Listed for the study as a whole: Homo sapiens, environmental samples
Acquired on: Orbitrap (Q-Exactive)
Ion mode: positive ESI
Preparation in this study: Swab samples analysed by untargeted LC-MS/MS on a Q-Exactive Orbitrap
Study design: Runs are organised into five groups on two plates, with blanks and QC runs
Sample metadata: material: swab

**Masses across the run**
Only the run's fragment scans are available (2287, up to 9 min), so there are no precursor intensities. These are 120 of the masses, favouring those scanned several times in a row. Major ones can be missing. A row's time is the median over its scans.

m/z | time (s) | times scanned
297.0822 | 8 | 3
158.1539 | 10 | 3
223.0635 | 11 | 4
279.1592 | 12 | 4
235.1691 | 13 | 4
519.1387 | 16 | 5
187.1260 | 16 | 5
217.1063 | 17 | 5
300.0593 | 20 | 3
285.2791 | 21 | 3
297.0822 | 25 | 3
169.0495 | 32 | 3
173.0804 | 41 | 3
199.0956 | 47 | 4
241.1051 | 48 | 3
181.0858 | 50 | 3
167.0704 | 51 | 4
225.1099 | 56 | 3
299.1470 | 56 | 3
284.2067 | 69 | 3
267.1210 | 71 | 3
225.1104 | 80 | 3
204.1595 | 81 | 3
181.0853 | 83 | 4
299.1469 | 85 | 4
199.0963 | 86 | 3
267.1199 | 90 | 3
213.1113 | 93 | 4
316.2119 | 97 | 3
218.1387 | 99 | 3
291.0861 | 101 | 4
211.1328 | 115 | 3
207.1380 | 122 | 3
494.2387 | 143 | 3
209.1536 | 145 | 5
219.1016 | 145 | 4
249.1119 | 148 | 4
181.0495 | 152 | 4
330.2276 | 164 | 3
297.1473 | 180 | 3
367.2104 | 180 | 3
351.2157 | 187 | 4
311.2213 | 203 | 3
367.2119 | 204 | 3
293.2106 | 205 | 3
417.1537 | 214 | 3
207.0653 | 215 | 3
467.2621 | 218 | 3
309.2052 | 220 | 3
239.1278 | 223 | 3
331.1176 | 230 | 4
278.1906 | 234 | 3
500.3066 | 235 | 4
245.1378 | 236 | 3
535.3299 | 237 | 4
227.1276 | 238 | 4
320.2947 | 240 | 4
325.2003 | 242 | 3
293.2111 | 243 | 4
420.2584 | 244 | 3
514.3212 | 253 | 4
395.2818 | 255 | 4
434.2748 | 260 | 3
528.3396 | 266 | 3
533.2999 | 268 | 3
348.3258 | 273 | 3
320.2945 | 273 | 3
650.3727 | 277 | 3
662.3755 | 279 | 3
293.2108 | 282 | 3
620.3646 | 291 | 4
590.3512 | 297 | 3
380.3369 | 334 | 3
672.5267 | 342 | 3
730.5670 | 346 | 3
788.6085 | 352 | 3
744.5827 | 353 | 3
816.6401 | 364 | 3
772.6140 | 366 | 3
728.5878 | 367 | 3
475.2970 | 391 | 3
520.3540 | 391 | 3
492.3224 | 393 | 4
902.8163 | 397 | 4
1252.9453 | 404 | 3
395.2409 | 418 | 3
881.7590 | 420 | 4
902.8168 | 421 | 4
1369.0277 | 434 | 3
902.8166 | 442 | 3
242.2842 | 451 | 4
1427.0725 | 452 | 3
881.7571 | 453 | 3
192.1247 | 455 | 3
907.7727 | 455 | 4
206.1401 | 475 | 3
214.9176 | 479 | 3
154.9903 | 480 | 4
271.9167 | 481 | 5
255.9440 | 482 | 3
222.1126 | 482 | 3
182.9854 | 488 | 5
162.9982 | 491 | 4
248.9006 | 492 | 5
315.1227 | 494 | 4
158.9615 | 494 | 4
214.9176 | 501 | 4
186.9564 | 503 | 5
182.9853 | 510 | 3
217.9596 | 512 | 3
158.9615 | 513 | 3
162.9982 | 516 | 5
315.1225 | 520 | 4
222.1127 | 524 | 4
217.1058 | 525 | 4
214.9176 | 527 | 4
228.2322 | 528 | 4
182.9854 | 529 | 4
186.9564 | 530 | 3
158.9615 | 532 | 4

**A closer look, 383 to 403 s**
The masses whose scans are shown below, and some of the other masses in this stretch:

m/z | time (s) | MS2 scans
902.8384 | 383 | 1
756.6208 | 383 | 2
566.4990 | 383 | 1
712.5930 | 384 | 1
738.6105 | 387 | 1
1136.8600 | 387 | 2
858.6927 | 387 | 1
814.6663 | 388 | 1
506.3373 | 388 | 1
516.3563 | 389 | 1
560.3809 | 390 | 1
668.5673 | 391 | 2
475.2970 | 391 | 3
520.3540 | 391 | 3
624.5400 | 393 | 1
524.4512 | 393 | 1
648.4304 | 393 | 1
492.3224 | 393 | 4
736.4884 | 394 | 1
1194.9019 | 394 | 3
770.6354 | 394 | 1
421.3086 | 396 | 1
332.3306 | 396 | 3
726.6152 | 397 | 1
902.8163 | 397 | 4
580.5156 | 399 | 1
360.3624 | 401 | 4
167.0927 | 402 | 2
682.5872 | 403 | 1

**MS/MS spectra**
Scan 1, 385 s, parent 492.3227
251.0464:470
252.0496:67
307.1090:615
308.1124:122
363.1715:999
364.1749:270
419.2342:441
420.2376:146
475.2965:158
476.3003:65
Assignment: Neutral losses: NH3 to 475.2965. Peaks explained: 363.1715 C20H28O4P+, 307.1090 C16H20O4P+. Tentatively bis(2,4-ditert-butylphenyl) hydrogen phosphate, CC(C)(C)c1ccc(OP(=O)(O)Oc2ccc(C(C)(C)C)cc2C(C)(C)C)c(C(C)(C)C)c1 (C28H43O4P, [M+NH4]+). Estimated probability 0.64. Class: Organic phosphoric acids and derivatives.
Chance of each structure for C28H43O4P [M+NH4]+: 64% bis(2,4-ditert-butylphenyl) hydrogen phosphate, CC(C)(C)c1ccc(OP(=O)(O)Oc2ccc(C(C)(C)C)cc2C(C)(C)C)c(C(C)(C)C)c1; 4% bis(2,6-ditert-butylphenyl) hydrogen phosphate, CC(C)(C)c1cccc(C(C)(C)C)c1OP(=O)(O)Oc1c(C(C)(C)C)cccc1C(C)(C)C; 3% bis(3,5-ditert-butylphenyl) hydrogen phosphate, CC(C)(C)c1cc(OP(=O)(O)Oc2cc(C(C)(C)C)cc(C(C)(C)C)c2)cc(C(C)(C)C)c1; 29% other

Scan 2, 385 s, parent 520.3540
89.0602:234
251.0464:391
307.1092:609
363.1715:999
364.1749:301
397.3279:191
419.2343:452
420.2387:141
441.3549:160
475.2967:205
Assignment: Neutral losses: C2H7N to 475.2967. Fragment formulas: 419.2343 C24H36O4P+, 363.1715 C20H28O4P+, 307.1092 C16H20O4P+. Tentatively bis(2,4-ditert-butylphenyl) ethyl phosphate, CCOP(=O)(Oc1ccc(C(C)(C)C)cc1C(C)(C)C)Oc1ccc(C(C)(C)C)cc1C(C)(C)C (C30H47O4P, [M+NH4]+). Estimated probability 0.65.
Chance of each structure for C30H47O4P [M+NH4]+: 65% bis(2,4-ditert-butylphenyl) ethyl phosphate, CCOP(=O)(Oc1ccc(C(C)(C)C)cc1C(C)(C)C)Oc1ccc(C(C)(C)C)cc1C(C)(C)C; 35% other

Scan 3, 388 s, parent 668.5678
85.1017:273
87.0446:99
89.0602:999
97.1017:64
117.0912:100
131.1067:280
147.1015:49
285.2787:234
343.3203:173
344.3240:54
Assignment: Fragment formulas: 285.2787 C18H37O2+, 131.1067 C7H15O2+, 85.1017 C6H13+. Tentative composition C36H78NO9+. Estimated probability 0.53.

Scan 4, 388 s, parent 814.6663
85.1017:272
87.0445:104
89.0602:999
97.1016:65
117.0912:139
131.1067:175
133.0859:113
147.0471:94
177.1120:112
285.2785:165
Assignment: Assigned product ions: 285.2785 C18H37O2+, 131.1067 C7H15O2+, 117.0912 C6H13O2+, 97.1016 C7H13+, 87.0445 C4H7O2+, 85.1017 C6H13+. Tentatively CCCCCCCCCCCCCCCCCCOCCOCCOCCCCCOCCOCCOCCOCCOCCOCCOCCOCCO or a related isomer (C43H88O12, [M+NH4]+). Estimated probability 0.51.

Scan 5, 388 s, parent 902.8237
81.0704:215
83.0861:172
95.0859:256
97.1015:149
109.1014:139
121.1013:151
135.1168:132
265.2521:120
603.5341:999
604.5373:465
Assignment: Low-mass fragments fit 121.1013 C9H13+, 97.1015 C7H13+, 95.0859 C7H11+, 83.0861 C6H11+, 81.0704 C6H9+. Formula: undetermined. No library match.

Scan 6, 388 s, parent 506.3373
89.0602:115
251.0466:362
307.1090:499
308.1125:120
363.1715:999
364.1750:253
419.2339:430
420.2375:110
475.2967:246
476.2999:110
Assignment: Neutral losses: CH5N to 475.2967. Low-mass fragments fit 89.0602 C4H9O2+. Tentative formulas, best first: C31H44N3O3+, score 0.21. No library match.

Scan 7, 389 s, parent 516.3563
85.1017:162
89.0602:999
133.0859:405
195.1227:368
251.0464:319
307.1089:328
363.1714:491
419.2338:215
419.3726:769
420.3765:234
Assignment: Fragments: 419.3726 C24H51O5+, 195.1227 C8H19O5+, 133.0859 C6H13O3+, 89.0602 C4H9O2+, 85.1017 C6H13+. Tentatively CCCCCCCCCCCCCCCCOCCOCCOCCOCCOS(=O)(=O)O or a related isomer (C24H50O8S, [M+NH4]+). Estimated probability 0.61. Class: Organic sulfuric acids and derivatives.

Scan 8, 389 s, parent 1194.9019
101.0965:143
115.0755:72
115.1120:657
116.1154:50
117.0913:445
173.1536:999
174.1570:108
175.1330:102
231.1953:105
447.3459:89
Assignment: Low-mass fragments fit 117.0913 C6H13O2+, 115.1120 C7H15O+, 115.0755 C6H11O2+, 101.0965 C6H13O+. Formula: undetermined. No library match.

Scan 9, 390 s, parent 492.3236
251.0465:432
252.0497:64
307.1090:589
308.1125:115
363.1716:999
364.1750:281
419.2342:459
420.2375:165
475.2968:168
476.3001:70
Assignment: Neutral losses: NH3 to 475.2968. Assigned product ions: 475.2968 C28H44O4P+, 419.2342 C24H36O4P+, 363.1716 C20H28O4P+, 307.1090 C16H20O4P+, 251.0465 C12H12O4P+. Tentatively bis(2,4-ditert-butylphenyl) hydrogen phosphate, CC(C)(C)c1ccc(OP(=O)(O)Oc2ccc(C(C)(C)C)cc2C(C)(C)C)c(C(C)(C)C)c1 (C28H43O4P, [M+NH4]+). Estimated probability 0.64. Class: Organic phosphoric acids and derivatives.
Chance of each structure for C28H43O4P [M+NH4]+: 64% bis(2,4-ditert-butylphenyl) hydrogen phosphate, CC(C)(C)c1ccc(OP(=O)(O)Oc2ccc(C(C)(C)C)cc2C(C)(C)C)c(C(C)(C)C)c1; 4% bis(2,6-ditert-butylphenyl) hydrogen phosphate, CC(C)(C)c1cccc(C(C)(C)C)c1OP(=O)(O)Oc1c(C(C)(C)C)cccc1C(C)(C)C; 3% bis(3,5-ditert-butylphenyl) hydrogen phosphate, CC(C)(C)c1cc(OP(=O)(O)Oc2cc(C(C)(C)C)cc(C(C)(C)C)c2)cc(C(C)(C)C)c1; 29% other

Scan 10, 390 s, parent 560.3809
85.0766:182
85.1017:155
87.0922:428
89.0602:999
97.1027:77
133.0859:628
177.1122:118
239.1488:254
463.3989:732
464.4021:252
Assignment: Fragments: 463.3989 C26H55O6+, 239.1488 C10H23O6+, 133.0859 C6H13O3+, 89.0602 C4H9O2+. Tentatively CCCCCCCCCCCCCCCCOCCOCCOCCOCCOCCOS(=O)(=O)O or a related isomer (C26H54O9S, [M+NH4]+). Estimated probability 0.55. Class: Organic sulfuric acids and derivatives.

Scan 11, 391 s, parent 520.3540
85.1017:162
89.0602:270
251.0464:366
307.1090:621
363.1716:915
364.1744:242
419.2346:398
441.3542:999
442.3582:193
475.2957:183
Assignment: Neutral losses: C2H7N to 475.2957. Assigned product ions: 419.2346 C24H36O4P+, 363.1716 C20H28O4P+, 307.1090 C16H20O4P+, 251.0464 C12H12O4P+. Tentative composition C30H51NO4P+. Estimated probability 0.68.

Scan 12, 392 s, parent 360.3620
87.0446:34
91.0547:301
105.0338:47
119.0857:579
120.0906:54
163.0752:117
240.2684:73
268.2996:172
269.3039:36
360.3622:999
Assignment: Tentatively (4-ethylphenyl)methyl-dimethyl-tetradecylazanium, CCCCCCCCCCCCCC[N+](C)(C)Cc1ccc(CC)cc1 or a related isomer (C25H46N, [M]+). Estimated probability 0.55. Class: Benzene and substituted derivatives. This scan alone may not settle the call.

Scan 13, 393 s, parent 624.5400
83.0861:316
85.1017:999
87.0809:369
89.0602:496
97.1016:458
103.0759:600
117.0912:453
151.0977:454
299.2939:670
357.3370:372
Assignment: Fragments: 299.2939 C19H39O2+, 151.0977 C6H15O4+, 117.0912 C6H13O2+, 103.0759 C5H11O2+, 97.1016 C7H13+, 85.1017 C6H13+. Tentatively CCCCCCCCCCCCCCCOCC(C)OCC(C)OCC(C)OCC(C)OCC(C)OCCOCCO or a related isomer (C34H70O8, [M+NH4]+). Estimated probability 0.51. Class: Organooxygen compounds.

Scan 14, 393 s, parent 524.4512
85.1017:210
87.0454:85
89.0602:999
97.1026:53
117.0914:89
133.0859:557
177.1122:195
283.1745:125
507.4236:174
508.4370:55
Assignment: Tentatively CCCCCCCCCCCCCCCCOCCOCCOCCOCCOCCOCCO or a related isomer (C28H58O7, [M+NH4]+). Estimated probability 0.57. Class: Organooxygen compounds.

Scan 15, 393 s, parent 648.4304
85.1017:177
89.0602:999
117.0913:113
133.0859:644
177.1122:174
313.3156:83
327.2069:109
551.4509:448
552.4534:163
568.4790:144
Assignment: Tentative composition C33H62NO11+. This spectrum alone may not be enough to confirm it. Estimated probability 0.62.

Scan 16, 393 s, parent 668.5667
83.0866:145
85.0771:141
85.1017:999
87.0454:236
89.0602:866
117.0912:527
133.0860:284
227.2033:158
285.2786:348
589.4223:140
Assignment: Fragments: 285.2786 C18H37O2+, 117.0912 C6H13O2+, 85.1017 C6H13+, 83.0866 C6H11+. Tentative composition C36H78NO9+. Estimated probability 0.56.
Chance of each structure for C36H74O9 [M+NH4]+: 12% CCCCCCCCCCCCOCC(C)OCC(C)OCC(C)OCC(C)OCC(C)OCC(C)OCC(C)OCC(C)O (in silico); 88% other

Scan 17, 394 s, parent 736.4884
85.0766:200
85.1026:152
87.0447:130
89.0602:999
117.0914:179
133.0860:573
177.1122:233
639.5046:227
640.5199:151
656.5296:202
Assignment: Peaks explained: 639.5046 C34H71O10+, 177.1122 C8H17O4+, 133.0860 C6H13O3+, 89.0602 C4H9O2+. Tentatively CCCCCCCCCCCCCCCCOCCOCCOCCOCCOCCOCCOCCOCCOCCOS(=O)(=O)O or a related isomer (C34H70O13S, [M+NH4]+). Estimated probability 0.55.

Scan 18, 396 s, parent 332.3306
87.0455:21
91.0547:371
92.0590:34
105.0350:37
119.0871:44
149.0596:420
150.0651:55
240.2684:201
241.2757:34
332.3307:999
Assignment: Fragment formulas: 240.2684 C16H34N+, 91.0547 C7H7+. Composition C23H42N+; not identified further. Estimated probability 1.00. Class: Benzene and substituted derivatives.

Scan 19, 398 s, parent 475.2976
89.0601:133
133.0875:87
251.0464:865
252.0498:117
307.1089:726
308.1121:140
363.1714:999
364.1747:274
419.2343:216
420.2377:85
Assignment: This mass peaks at the same time as that of scan 1, and the two masses fit one molecule, C28H43O4P, as [M+NH4]+ there and [M+H]+ here. The ion is then C28H44O4P+.

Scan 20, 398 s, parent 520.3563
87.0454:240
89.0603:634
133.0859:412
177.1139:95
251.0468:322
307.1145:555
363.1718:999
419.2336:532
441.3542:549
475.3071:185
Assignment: Tentative composition C30H51NO4P+. This scan alone may not settle the call. Estimated probability 0.74.

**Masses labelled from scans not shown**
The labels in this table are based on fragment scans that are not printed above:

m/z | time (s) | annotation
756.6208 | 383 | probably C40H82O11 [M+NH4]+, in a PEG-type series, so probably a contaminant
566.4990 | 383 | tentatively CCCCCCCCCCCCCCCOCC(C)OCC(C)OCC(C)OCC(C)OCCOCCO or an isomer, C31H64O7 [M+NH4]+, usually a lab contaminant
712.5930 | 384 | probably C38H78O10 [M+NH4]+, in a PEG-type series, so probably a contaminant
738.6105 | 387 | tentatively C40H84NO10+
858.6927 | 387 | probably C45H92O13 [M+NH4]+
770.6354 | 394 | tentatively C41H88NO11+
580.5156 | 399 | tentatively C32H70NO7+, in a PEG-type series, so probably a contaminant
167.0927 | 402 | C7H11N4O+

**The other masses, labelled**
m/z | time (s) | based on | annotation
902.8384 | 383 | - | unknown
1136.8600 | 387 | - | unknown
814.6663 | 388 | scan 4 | tentatively CCCCCCCCCCCCCCCCCCOCCOCCOCCCCCOCCOCCOCCOCCOCCOCCOCCOCCO or an isomer, C43H88O12 [M+NH4]+, usually a lab contaminant
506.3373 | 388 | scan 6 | unknown
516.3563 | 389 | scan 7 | tentatively CCCCCCCCCCCCCCCCOCCOCCOCCOCCOS(=O)(=O)O or an isomer, C24H50O8S [M+NH4]+, usually a lab contaminant
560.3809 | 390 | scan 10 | tentatively CCCCCCCCCCCCCCCCOCCOCCOCCOCCOCCOS(=O)(=O)O or an isomer, C26H54O9S [M+NH4]+, usually a lab contaminant
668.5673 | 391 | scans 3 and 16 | tentatively C36H78NO9+, in a PEG-type series, so probably a contaminant
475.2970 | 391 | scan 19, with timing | probably [M+H]+ of the molecule that gives 492.3224 (C28H43O4P), usually a lab contaminant
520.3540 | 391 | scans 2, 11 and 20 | tentatively bis(2,4-ditert-butylphenyl) ethyl phosphate, C30H47O4P [M+NH4]+, usually a lab contaminant
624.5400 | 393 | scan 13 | tentatively CCCCCCCCCCCCCCCOCC(C)OCC(C)OCC(C)OCC(C)OCC(C)OCCOCCO or an isomer, C34H70O8 [M+NH4]+, usually a lab contaminant
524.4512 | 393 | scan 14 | tentatively CCCCCCCCCCCCCCCCOCCOCCOCCOCCOCCOCCO or an isomer, C28H58O7 [M+NH4]+, usually a lab contaminant
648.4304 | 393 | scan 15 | tentatively C33H62NO11+
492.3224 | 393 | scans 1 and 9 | tentatively bis(2,4-ditert-butylphenyl) hydrogen phosphate, C28H43O4P [M+NH4]+, usually a lab contaminant
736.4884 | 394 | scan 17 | tentatively CCCCCCCCCCCCCCCCOCCOCCOCCOCCOCCOCCOCCOCCOCCOS(=O)(=O)O or an isomer, C34H70O13S [M+NH4]+, usually a lab contaminant
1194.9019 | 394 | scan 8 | unknown
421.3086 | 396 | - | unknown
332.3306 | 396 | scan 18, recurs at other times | C23H42N+ (perhaps background, or a peak's tail)
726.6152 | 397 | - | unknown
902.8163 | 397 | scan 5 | unknown
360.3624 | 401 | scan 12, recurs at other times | tentatively (4-ethylphenyl)methyl-dimethyl-tetradecylazanium or an isomer, C25H46N [M]+, usually a lab contaminant (perhaps background, or a peak's tail)
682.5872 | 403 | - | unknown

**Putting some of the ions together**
- At 393 s, 2 masses probably come from one molecule, tentatively bis(2,4-ditert-butylphenyl) hydrogen phosphate (C28H43O4P), usually a lab contaminant: 492.3224 [M+NH4]+ and 475.2970 [M+H]+.